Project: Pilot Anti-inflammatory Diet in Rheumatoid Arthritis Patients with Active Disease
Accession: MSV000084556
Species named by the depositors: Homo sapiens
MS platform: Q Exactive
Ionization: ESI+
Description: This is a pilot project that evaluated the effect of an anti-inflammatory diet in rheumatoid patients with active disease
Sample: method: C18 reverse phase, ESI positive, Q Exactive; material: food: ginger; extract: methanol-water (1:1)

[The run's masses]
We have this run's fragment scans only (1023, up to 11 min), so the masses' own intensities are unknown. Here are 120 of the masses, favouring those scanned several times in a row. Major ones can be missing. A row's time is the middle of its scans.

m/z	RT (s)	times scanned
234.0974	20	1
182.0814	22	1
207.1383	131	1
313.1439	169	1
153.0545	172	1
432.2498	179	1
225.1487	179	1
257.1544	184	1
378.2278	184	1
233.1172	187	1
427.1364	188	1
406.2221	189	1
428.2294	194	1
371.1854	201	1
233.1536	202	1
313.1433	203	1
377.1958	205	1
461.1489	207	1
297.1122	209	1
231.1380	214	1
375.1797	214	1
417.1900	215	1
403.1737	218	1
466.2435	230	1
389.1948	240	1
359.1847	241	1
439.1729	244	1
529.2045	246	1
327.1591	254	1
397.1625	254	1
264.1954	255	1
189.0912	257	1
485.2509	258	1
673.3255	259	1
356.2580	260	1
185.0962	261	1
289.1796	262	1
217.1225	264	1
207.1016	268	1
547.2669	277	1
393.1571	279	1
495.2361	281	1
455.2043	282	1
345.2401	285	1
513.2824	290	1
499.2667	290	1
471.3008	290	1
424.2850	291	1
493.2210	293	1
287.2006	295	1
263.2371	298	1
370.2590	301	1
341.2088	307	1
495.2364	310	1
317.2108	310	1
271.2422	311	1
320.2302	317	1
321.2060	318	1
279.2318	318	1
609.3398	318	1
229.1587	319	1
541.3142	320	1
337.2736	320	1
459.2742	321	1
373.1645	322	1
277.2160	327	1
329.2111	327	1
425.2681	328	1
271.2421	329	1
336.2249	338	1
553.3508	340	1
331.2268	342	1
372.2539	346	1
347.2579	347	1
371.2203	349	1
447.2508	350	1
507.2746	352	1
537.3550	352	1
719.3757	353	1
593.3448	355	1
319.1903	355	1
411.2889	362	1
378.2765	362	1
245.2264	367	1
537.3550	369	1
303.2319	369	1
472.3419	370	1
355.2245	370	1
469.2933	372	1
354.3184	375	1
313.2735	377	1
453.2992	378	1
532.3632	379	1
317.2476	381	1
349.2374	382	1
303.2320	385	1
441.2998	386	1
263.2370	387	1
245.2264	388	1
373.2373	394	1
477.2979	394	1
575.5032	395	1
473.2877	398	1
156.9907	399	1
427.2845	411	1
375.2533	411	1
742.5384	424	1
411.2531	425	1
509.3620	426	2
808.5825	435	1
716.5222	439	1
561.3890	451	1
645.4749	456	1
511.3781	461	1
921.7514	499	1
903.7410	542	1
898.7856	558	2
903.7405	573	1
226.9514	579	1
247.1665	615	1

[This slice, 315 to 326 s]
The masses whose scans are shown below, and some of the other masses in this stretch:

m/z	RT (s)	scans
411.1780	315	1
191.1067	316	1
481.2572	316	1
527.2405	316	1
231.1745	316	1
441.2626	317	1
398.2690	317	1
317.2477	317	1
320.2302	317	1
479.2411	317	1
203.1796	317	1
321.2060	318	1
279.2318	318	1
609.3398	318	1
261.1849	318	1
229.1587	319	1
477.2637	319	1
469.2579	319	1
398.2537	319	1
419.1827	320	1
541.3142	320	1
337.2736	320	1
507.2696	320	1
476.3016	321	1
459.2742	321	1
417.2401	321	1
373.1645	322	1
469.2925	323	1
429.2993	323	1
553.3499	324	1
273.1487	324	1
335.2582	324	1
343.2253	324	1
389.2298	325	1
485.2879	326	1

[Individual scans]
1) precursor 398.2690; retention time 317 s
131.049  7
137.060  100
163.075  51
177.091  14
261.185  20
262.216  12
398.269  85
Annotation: Ion formula probably C25H36NO3+. Estimated probability 0.57.
Annotated peaks: 131.049 = C9H7O+ | 163.075 = C10H11O2+ | 177.091 = C11H13O2+ | 261.185 = C17H25O2+ | 262.216 = C17H28NO+ | 398.269 = C25H36NO3+ precursor

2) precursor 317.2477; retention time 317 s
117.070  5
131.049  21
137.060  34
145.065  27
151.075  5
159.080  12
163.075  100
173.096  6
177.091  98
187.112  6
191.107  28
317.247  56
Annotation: The ion is C21H33O2+. Estimated probability 1.00.
Annotated peaks: 117.070 = C9H9+ | 131.049 = C9H7O+ | 145.065 = C10H9O+ | 151.075 = C9H11O2+ | 159.080 = C11H11O+ | 163.075 = C10H11O2+ | 173.096 = C12H13O+ | 177.091 = C11H13O2+ | 187.112 = C13H15O+ | 191.107 = C12H15O2+ | 317.247 = C21H33O2+ precursor

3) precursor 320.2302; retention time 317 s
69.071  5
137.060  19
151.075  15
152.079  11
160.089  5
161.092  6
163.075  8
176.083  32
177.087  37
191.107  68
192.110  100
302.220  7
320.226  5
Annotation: Ion formula probably C20H31O3+. The selected precursor is its M+1 isotope peak.

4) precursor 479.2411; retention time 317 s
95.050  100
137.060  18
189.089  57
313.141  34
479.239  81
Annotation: Ion formula probably C27H36NaO6+. Estimated probability 0.55.
Annotated peaks: 95.050 = C6H7O+ | 189.089 = C10H14NaO2+ | 313.141 = C17H22NaO4+ | 479.239 = C27H36NaO6+ precursor

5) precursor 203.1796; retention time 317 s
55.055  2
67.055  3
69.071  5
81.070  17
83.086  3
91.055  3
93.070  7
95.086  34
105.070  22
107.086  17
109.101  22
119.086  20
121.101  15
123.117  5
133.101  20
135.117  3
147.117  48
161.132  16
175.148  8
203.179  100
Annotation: The ion is C15H23+. Estimated probability 1.00.
Annotated peaks: 55.055 = C4H7+ | 67.055 = C5H7+ | 69.071 = C5H9+ | 81.070 = C6H9+ | 83.086 = C6H11+ | 91.055 = C7H7+ | 93.070 = C7H9+ | 95.086 = C7H11+ | 105.070 = C8H9+ loss of C7H14 | 107.086 = C8H11+ loss of C7H12 | 109.101 = C8H13+ loss of C7H10 | 119.086 = C9H11+ loss of C6H12 | 121.101 = C9H13+ loss of C6H10 | 123.117 = C9H15+ loss of C6H8 | 133.101 = C10H13+ loss of C5H10 | 135.117 = C10H15+ loss of C5H8 | 147.117 = C11H15+ loss of C4H8 | 161.132 = C12H17+ loss of C3H6 | 175.148 = C13H19+ loss of C2H4 | 203.179 = C15H23+ precursor

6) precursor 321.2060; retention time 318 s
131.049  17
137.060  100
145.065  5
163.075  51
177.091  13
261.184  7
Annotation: The ion is C19H29O4+. Estimated probability 1.00.
Annotated peaks: 131.049 = C9H7O+ | 145.065 = C10H9O+ | 163.075 = C10H11O2+ | 177.091 = C11H13O2+ | 261.184 = C17H25O2+ loss of C2H4O2

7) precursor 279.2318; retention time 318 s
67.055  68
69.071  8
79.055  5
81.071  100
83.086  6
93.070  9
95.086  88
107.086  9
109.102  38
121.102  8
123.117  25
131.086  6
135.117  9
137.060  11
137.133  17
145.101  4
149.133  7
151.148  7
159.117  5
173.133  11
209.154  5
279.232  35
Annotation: The ion is C18H31O2+. Estimated probability 1.00. Likely class: Fatty Acyls.
Annotated peaks: 67.055 = C5H7+ | 69.071 = C5H9+ | 79.055 = C6H7+ | 81.071 = C6H9+ | 83.086 = C6H11+ | 93.070 = C7H9+ | 95.086 = C7H11+ | 107.086 = C8H11+ | 109.102 = C8H13+ | 121.102 = C9H13+ | 123.117 = C9H15+ | 131.086 = C10H11+ | 135.117 = C10H15+ | 137.133 = C10H17+ | 145.101 = C11H13+ | 149.133 = C11H17+ | 151.148 = C11H19+ | 209.154 = C13H21O2+ loss of C5H10 | 279.232 = C18H31O2+ precursor

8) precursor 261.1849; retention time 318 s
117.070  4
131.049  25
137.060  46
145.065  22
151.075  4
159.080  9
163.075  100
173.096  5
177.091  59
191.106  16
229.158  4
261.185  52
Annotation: The ion is C17H25O2+. Estimated probability 1.00. Likely class: Phenols.
Annotated peaks: 117.070 = C9H9+ | 131.049 = C9H7O+ | 145.065 = C10H9O+ | 151.075 = C9H11O2+ | 159.080 = C11H11O+ | 163.075 = C10H11O2+ loss of C7H14 | 173.096 = C12H13O+ loss of C5H12O | 177.091 = C11H13O2+ loss of C6H12 | 191.106 = C12H15O2+ loss of C5H10 | 229.158 = C16H21O+ loss of CH4O | 261.185 = C17H25O2+ precursor

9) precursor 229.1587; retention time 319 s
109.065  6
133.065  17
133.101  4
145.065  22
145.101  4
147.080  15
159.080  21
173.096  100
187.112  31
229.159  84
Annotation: The ion is C16H21O+. Estimated probability 0.99.
Annotated peaks: 109.065 = C7H9O+ | 133.065 = C9H9O+ loss of C7H12 | 133.101 = C10H13+ loss of C6H8O | 145.065 = C10H9O+ loss of C6H12 | 145.101 = C11H13+ loss of C5H8O | 147.080 = C10H11O+ loss of C6H10 | 159.080 = C11H11O+ loss of C5H10 | 173.096 = C12H13O+ loss of C4H8 | 187.112 = C13H15O+ loss of C3H6 | 229.159 = C16H21O+ precursor

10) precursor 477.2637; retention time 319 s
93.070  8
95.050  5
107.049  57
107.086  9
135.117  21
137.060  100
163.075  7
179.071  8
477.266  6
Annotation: Ion formula probably C30H37O5+. Estimated probability 0.63.
Annotated peaks: 93.070 = C7H9+ | 95.050 = C6H7O+ | 107.049 = C7H7O+ | 107.086 = C8H11+ | 135.117 = C10H15+ | 163.075 = C10H11O2+ | 179.071 = C10H11O3+ | 477.266 = C30H37O5+ precursor

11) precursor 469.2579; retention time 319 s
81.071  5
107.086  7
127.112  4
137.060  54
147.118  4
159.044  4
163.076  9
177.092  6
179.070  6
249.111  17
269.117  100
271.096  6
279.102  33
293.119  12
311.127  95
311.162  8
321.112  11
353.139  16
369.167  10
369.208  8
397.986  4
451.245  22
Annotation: Ion formula probably C28H37O6+. Estimated probability 0.55.
Annotated peaks: 81.071 = C6H9+ | 107.086 = C8H11+ | 127.112 = C8H15O+ | 147.118 = C11H15+ | 159.044 = C10H7O2+ | 163.076 = C10H11O2+ | 177.092 = C11H13O2+ | 179.070 = C10H11O3+ | 269.117 = C17H17O3+ | 271.096 = C16H15O4+ | 279.102 = C18H15O3+ | 311.127 = C19H19O4+ | 353.139 = C21H21O5+ | 369.208 = C23H29O4+

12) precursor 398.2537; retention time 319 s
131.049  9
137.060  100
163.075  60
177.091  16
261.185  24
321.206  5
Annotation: The ion is C21H36NO6+. Estimated probability 0.99. Likely class: Fatty Acyls.
Annotated peaks: 131.049 = C9H7O+ | 163.075 = C10H11O2+ | 177.091 = C11H13O2+ | 261.185 = C17H25O2+ | 321.206 = C19H29O4+ loss of C2H7NO2

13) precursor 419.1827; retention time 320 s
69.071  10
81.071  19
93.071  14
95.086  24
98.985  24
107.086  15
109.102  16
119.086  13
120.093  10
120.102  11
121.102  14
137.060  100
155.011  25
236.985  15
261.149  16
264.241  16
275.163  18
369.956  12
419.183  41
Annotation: Tentatively Diacetoxy-6-gingerdiol, CCCCCC(CC(CCc1ccc(O)c(OC)c1)OC(C)=O)OC(C)=O or a related isomer (C21H32O6, [M+K]+). Another ion of the same compound would help confirm this. Estimated probability 0.54.
Annotated peaks: 69.071 = C5H9+ | 81.071 = C6H9+ | 93.071 = C7H9+ | 95.086 = C7H11+ | 98.985 = C2H4KO2+ | 107.086 = C8H11+ | 109.102 = C8H13+ | 119.086 = C9H11+ | 121.102 = C9H13+ | 155.011 = C5H8KO3+ | 261.149 = C16H21O3+ | 419.183 = C21H32KO6+ precursor

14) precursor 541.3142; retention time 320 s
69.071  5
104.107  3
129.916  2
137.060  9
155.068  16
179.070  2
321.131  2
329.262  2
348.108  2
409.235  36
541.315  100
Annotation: Ion formula probably C30H46NaO7+. Estimated probability 0.74.
Annotated peaks: 69.071 = C5H9+ | 155.068 = C6H12NaO3+ | 179.070 = C10H11O3+ | 321.131 = C15H22NaO6+ | 409.235 = C24H34NaO4+ | 541.315 = C30H46NaO7+ precursor

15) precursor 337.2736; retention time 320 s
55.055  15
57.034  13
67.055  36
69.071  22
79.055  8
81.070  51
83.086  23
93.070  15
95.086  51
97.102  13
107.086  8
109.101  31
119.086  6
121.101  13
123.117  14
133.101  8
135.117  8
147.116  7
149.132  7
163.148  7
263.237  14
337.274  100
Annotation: Tentatively the lipid MG 18:2 (C21H38O4, [M+H-H2O]+). Estimated probability 0.59.
Annotated peaks: 55.055 = C4H7+ | 57.034 = C3H5O+ | 67.055 = C5H7+ | 69.071 = C5H9+ | 79.055 = C6H7+ | 81.070 = C6H9+ | 83.086 = C6H11+ | 93.070 = C7H9+ | 95.086 = C7H11+ | 97.102 = C7H13+ | 107.086 = C8H11+ | 109.101 = C8H13+ | 119.086 = C9H11+ | 121.101 = C9H13+ | 123.117 = C9H15+ | 133.101 = C10H13+ | 135.117 = C10H15+ | 147.116 = C11H15+ | 149.132 = C11H17+ | 163.148 = C12H19+ | 263.237 = C18H31O+ loss of C3H6O2 | 337.274 = C21H37O3+ precursor

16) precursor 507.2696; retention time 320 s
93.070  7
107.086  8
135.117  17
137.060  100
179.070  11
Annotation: Probably LPG 16:0, C22H45O9P, as [M+Na]+. A better scan would help confirm this. Estimated probability 0.86.
Annotated peaks: 93.070 = C7H9+ | 107.086 = C8H11+ | 135.117 = C10H15+ | 179.070 = C10H11O3+

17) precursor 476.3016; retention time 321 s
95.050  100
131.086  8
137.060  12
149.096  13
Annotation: Ion formula probably C27H42NO6+. Estimated probability 0.66.
Annotated peaks: 95.050 = C6H7O+ | 131.086 = C10H11+ | 149.096 = C10H13O+

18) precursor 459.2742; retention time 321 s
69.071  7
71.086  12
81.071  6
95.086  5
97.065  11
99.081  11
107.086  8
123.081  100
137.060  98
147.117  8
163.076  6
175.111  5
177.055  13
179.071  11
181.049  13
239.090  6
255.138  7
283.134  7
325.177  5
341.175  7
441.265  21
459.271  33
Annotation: The ion is C27H39O6+. Estimated probability 0.97.
Annotated peaks: 69.071 = C5H9+ | 71.086 = C5H11+ | 81.071 = C6H9+ | 95.086 = C7H11+ | 97.065 = C6H9O+ | 99.081 = C6H11O+ | 107.086 = C8H11+ | 123.081 = C8H11O+ | 147.117 = C11H15+ | 163.076 = C10H11O2+ | 175.111 = C12H15O+ | 177.055 = C10H9O3+ | 179.071 = C10H11O3+ | 181.049 = C9H9O4+ | 255.138 = C17H19O2+ | 283.134 = C18H19O3+ | 341.175 = C21H25O4+ | 441.265 = C27H37O5+ loss of H2O | 459.271 = C27H39O6+ precursor

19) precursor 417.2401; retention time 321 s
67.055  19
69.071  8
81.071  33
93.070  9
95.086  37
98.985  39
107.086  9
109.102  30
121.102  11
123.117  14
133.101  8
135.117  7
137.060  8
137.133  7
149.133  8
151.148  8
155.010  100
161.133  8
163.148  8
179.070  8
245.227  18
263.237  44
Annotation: Ion formula probably C21H38O6P+. Estimated probability 0.64.
Structure candidates for C21H37O6P [M+H]+, most likely first: CPA(18:2(9Z,12Z)/0:0), CCCCCC=CCC=CCCCCCCCC(=O)OCC1COP(=O)(O)O1 43% | none of these 57%
Annotated peaks: 67.055 = C5H7+ | 69.071 = C5H9+ | 81.071 = C6H9+ | 93.070 = C7H9+ | 95.086 = C7H11+ | 98.985 = H4O4P+ | 107.086 = C8H11+ | 109.102 = C8H13+ | 121.102 = C9H13+ | 123.117 = C9H15+ | 133.101 = C10H13+ | 135.117 = C10H15+ | 137.133 = C10H17+ | 149.133 = C11H17+ | 151.148 = C11H19+ | 155.010 = C3H8O5P+ | 161.133 = C12H17+ | 163.148 = C12H19+ | 179.070 = C10H11O3+ | 245.227 = C18H29+ | 263.237 = C18H31O+

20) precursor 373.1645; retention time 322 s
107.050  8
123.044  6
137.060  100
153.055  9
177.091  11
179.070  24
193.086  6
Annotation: Tentative: Tetrahydrocurcumin (C21H24O6, [M+H]+), COc1cc(CCC(=O)CC(=O)CCc2ccc(O)c(OC)c2)ccc1O, or a close isomer. Class: Phenylpropanoids and polyketides > Diarylheptanoids.
Annotated peaks: 177.091 = C11H13O2+ | 179.070 = C10H11O3+

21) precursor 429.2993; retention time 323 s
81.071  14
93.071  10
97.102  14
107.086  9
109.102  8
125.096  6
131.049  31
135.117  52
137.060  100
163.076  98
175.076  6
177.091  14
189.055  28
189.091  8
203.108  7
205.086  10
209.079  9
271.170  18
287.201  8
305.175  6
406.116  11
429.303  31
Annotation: Ion formula probably C27H41O4+. Estimated probability 0.89.
Annotated peaks: 81.071 = C6H9+ | 93.071 = C7H9+ | 97.102 = C7H13+ | 107.086 = C8H11+ | 109.102 = C8H13+ | 125.096 = C8H13O+ | 131.049 = C9H7O+ | 135.117 = C10H15+ | 163.076 = C10H11O2+ | 175.076 = C11H11O2+ | 177.091 = C11H13O2+ | 189.055 = C11H9O3+ | 189.091 = C12H13O2+ | 203.108 = C13H15O2+ | 205.086 = C12H13O3+ | 271.170 = C18H23O2+ | 287.201 = C19H27O2+ | 305.175 = C18H25O4+ | 429.303 = C27H41O4+ precursor

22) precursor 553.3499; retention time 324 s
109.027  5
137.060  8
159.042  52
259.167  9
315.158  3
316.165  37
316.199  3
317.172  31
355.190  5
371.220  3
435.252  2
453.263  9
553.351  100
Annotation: Ion formula probably C32H50NaO6+. Estimated probability 0.70.
Annotated peaks: 109.027 = C4H6NaO2+ | 159.042 = C8H8NaO2+ | 259.167 = C15H24NaO2+ | 315.158 = C17H24NaO4+ | 316.165 = C17H25NaO4+• | 317.172 = C17H26NaO4+ | 355.190 = C22H27O4+ | 371.220 = C21H32NaO4+ | 435.252 = C26H36NaO4+ | 453.263 = C26H38NaO5+ | 553.351 = C32H50NaO6+ precursor

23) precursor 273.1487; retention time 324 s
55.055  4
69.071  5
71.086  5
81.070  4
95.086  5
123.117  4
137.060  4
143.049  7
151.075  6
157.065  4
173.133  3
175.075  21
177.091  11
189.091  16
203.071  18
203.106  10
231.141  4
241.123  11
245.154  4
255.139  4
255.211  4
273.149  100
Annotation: The ion is C17H21O3+. Estimated probability 1.00.
Annotated peaks: 55.055 = C4H7+ | 69.071 = C5H9+ | 71.086 = C5H11+ | 81.070 = C6H9+ | 95.086 = C7H11+ | 123.117 = C9H15+ | 143.049 = C10H7O+ | 151.075 = C9H11O2+ | 157.065 = C11H9O+ | 173.133 = C13H17+ | 175.075 = C11H11O2+ loss of C6H10O | 177.091 = C11H13O2+ loss of C6H8O | 189.091 = C12H13O2+ loss of C5H8O | 203.071 = C12H11O3+ loss of C5H10 | 203.106 = C13H15O2+ loss of C4H6O | 241.123 = C16H17O2+ loss of CH4O | 245.154 = C16H21O2+ loss of CO | 255.139 = C17H19O2+ loss of H2O | 273.149 = C17H21O3+ precursor

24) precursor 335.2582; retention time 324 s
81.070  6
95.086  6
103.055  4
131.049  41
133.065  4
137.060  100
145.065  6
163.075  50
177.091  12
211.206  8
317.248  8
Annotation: The ion is C21H35O3+. Estimated probability 0.99. Likely class: Phenols.
Annotated peaks: 81.070 = C6H9+ | 95.086 = C7H11+ | 103.055 = C8H7+ | 131.049 = C9H7O+ | 133.065 = C9H9O+ | 145.065 = C10H9O+ | 163.075 = C10H11O2+ | 177.091 = C11H13O2+ | 211.206 = C14H27O+ | 317.248 = C21H33O2+ loss of H2O

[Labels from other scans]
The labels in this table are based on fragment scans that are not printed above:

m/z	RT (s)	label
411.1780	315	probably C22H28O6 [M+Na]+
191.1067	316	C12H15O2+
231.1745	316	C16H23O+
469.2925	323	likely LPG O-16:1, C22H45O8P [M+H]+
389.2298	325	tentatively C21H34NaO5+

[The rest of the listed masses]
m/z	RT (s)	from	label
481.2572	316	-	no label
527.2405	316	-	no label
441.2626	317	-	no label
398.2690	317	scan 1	tentatively C25H36NO3+
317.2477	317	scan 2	C21H33O2+
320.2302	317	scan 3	perhaps an isotope peak of C20H31O3+
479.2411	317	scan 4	tentatively C27H36NaO6+
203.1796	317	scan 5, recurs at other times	C15H23+ (perhaps background, or a peak's tail)
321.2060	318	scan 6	C19H29O4+
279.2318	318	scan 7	C18H31O2+
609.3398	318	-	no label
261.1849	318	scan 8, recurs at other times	C17H25O2+ (perhaps background, or a peak's tail)
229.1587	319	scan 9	C16H21O+
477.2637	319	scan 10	tentatively C30H37O5+
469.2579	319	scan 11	tentatively C28H37O6+
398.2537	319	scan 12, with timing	probably [M+NH4]+ of the molecule that gives 419.1827 (tentatively Diacetoxy-6-gingerdiol or an isomer)
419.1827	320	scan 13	tentatively Diacetoxy-6-gingerdiol or an isomer, C21H32O6 [M+K]+
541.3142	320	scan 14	tentatively C30H46NaO7+
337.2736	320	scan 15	tentatively MG 18:2, C21H38O4 [M+H-H2O]+
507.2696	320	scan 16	likely LPG 16:0, C22H45O9P [M+Na]+
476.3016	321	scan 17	tentatively C27H42NO6+
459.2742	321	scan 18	C27H39O6+
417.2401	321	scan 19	tentatively C21H38O6P+
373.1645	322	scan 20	tentatively Tetrahydrocurcumin or an isomer, C21H24O6 [M+H]+
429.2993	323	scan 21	tentatively C27H41O4+
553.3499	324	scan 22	tentatively C32H50NaO6+
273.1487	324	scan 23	C17H21O3+
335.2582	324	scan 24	C21H35O3+
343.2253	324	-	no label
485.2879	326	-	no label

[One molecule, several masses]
- At 320 s, 2 masses probably come from one molecule, tentatively Diacetoxy-6-gingerdiol or an isomer (C21H32O6): 419.1827 [M+K]+ and 398.2537 [M+NH4]+.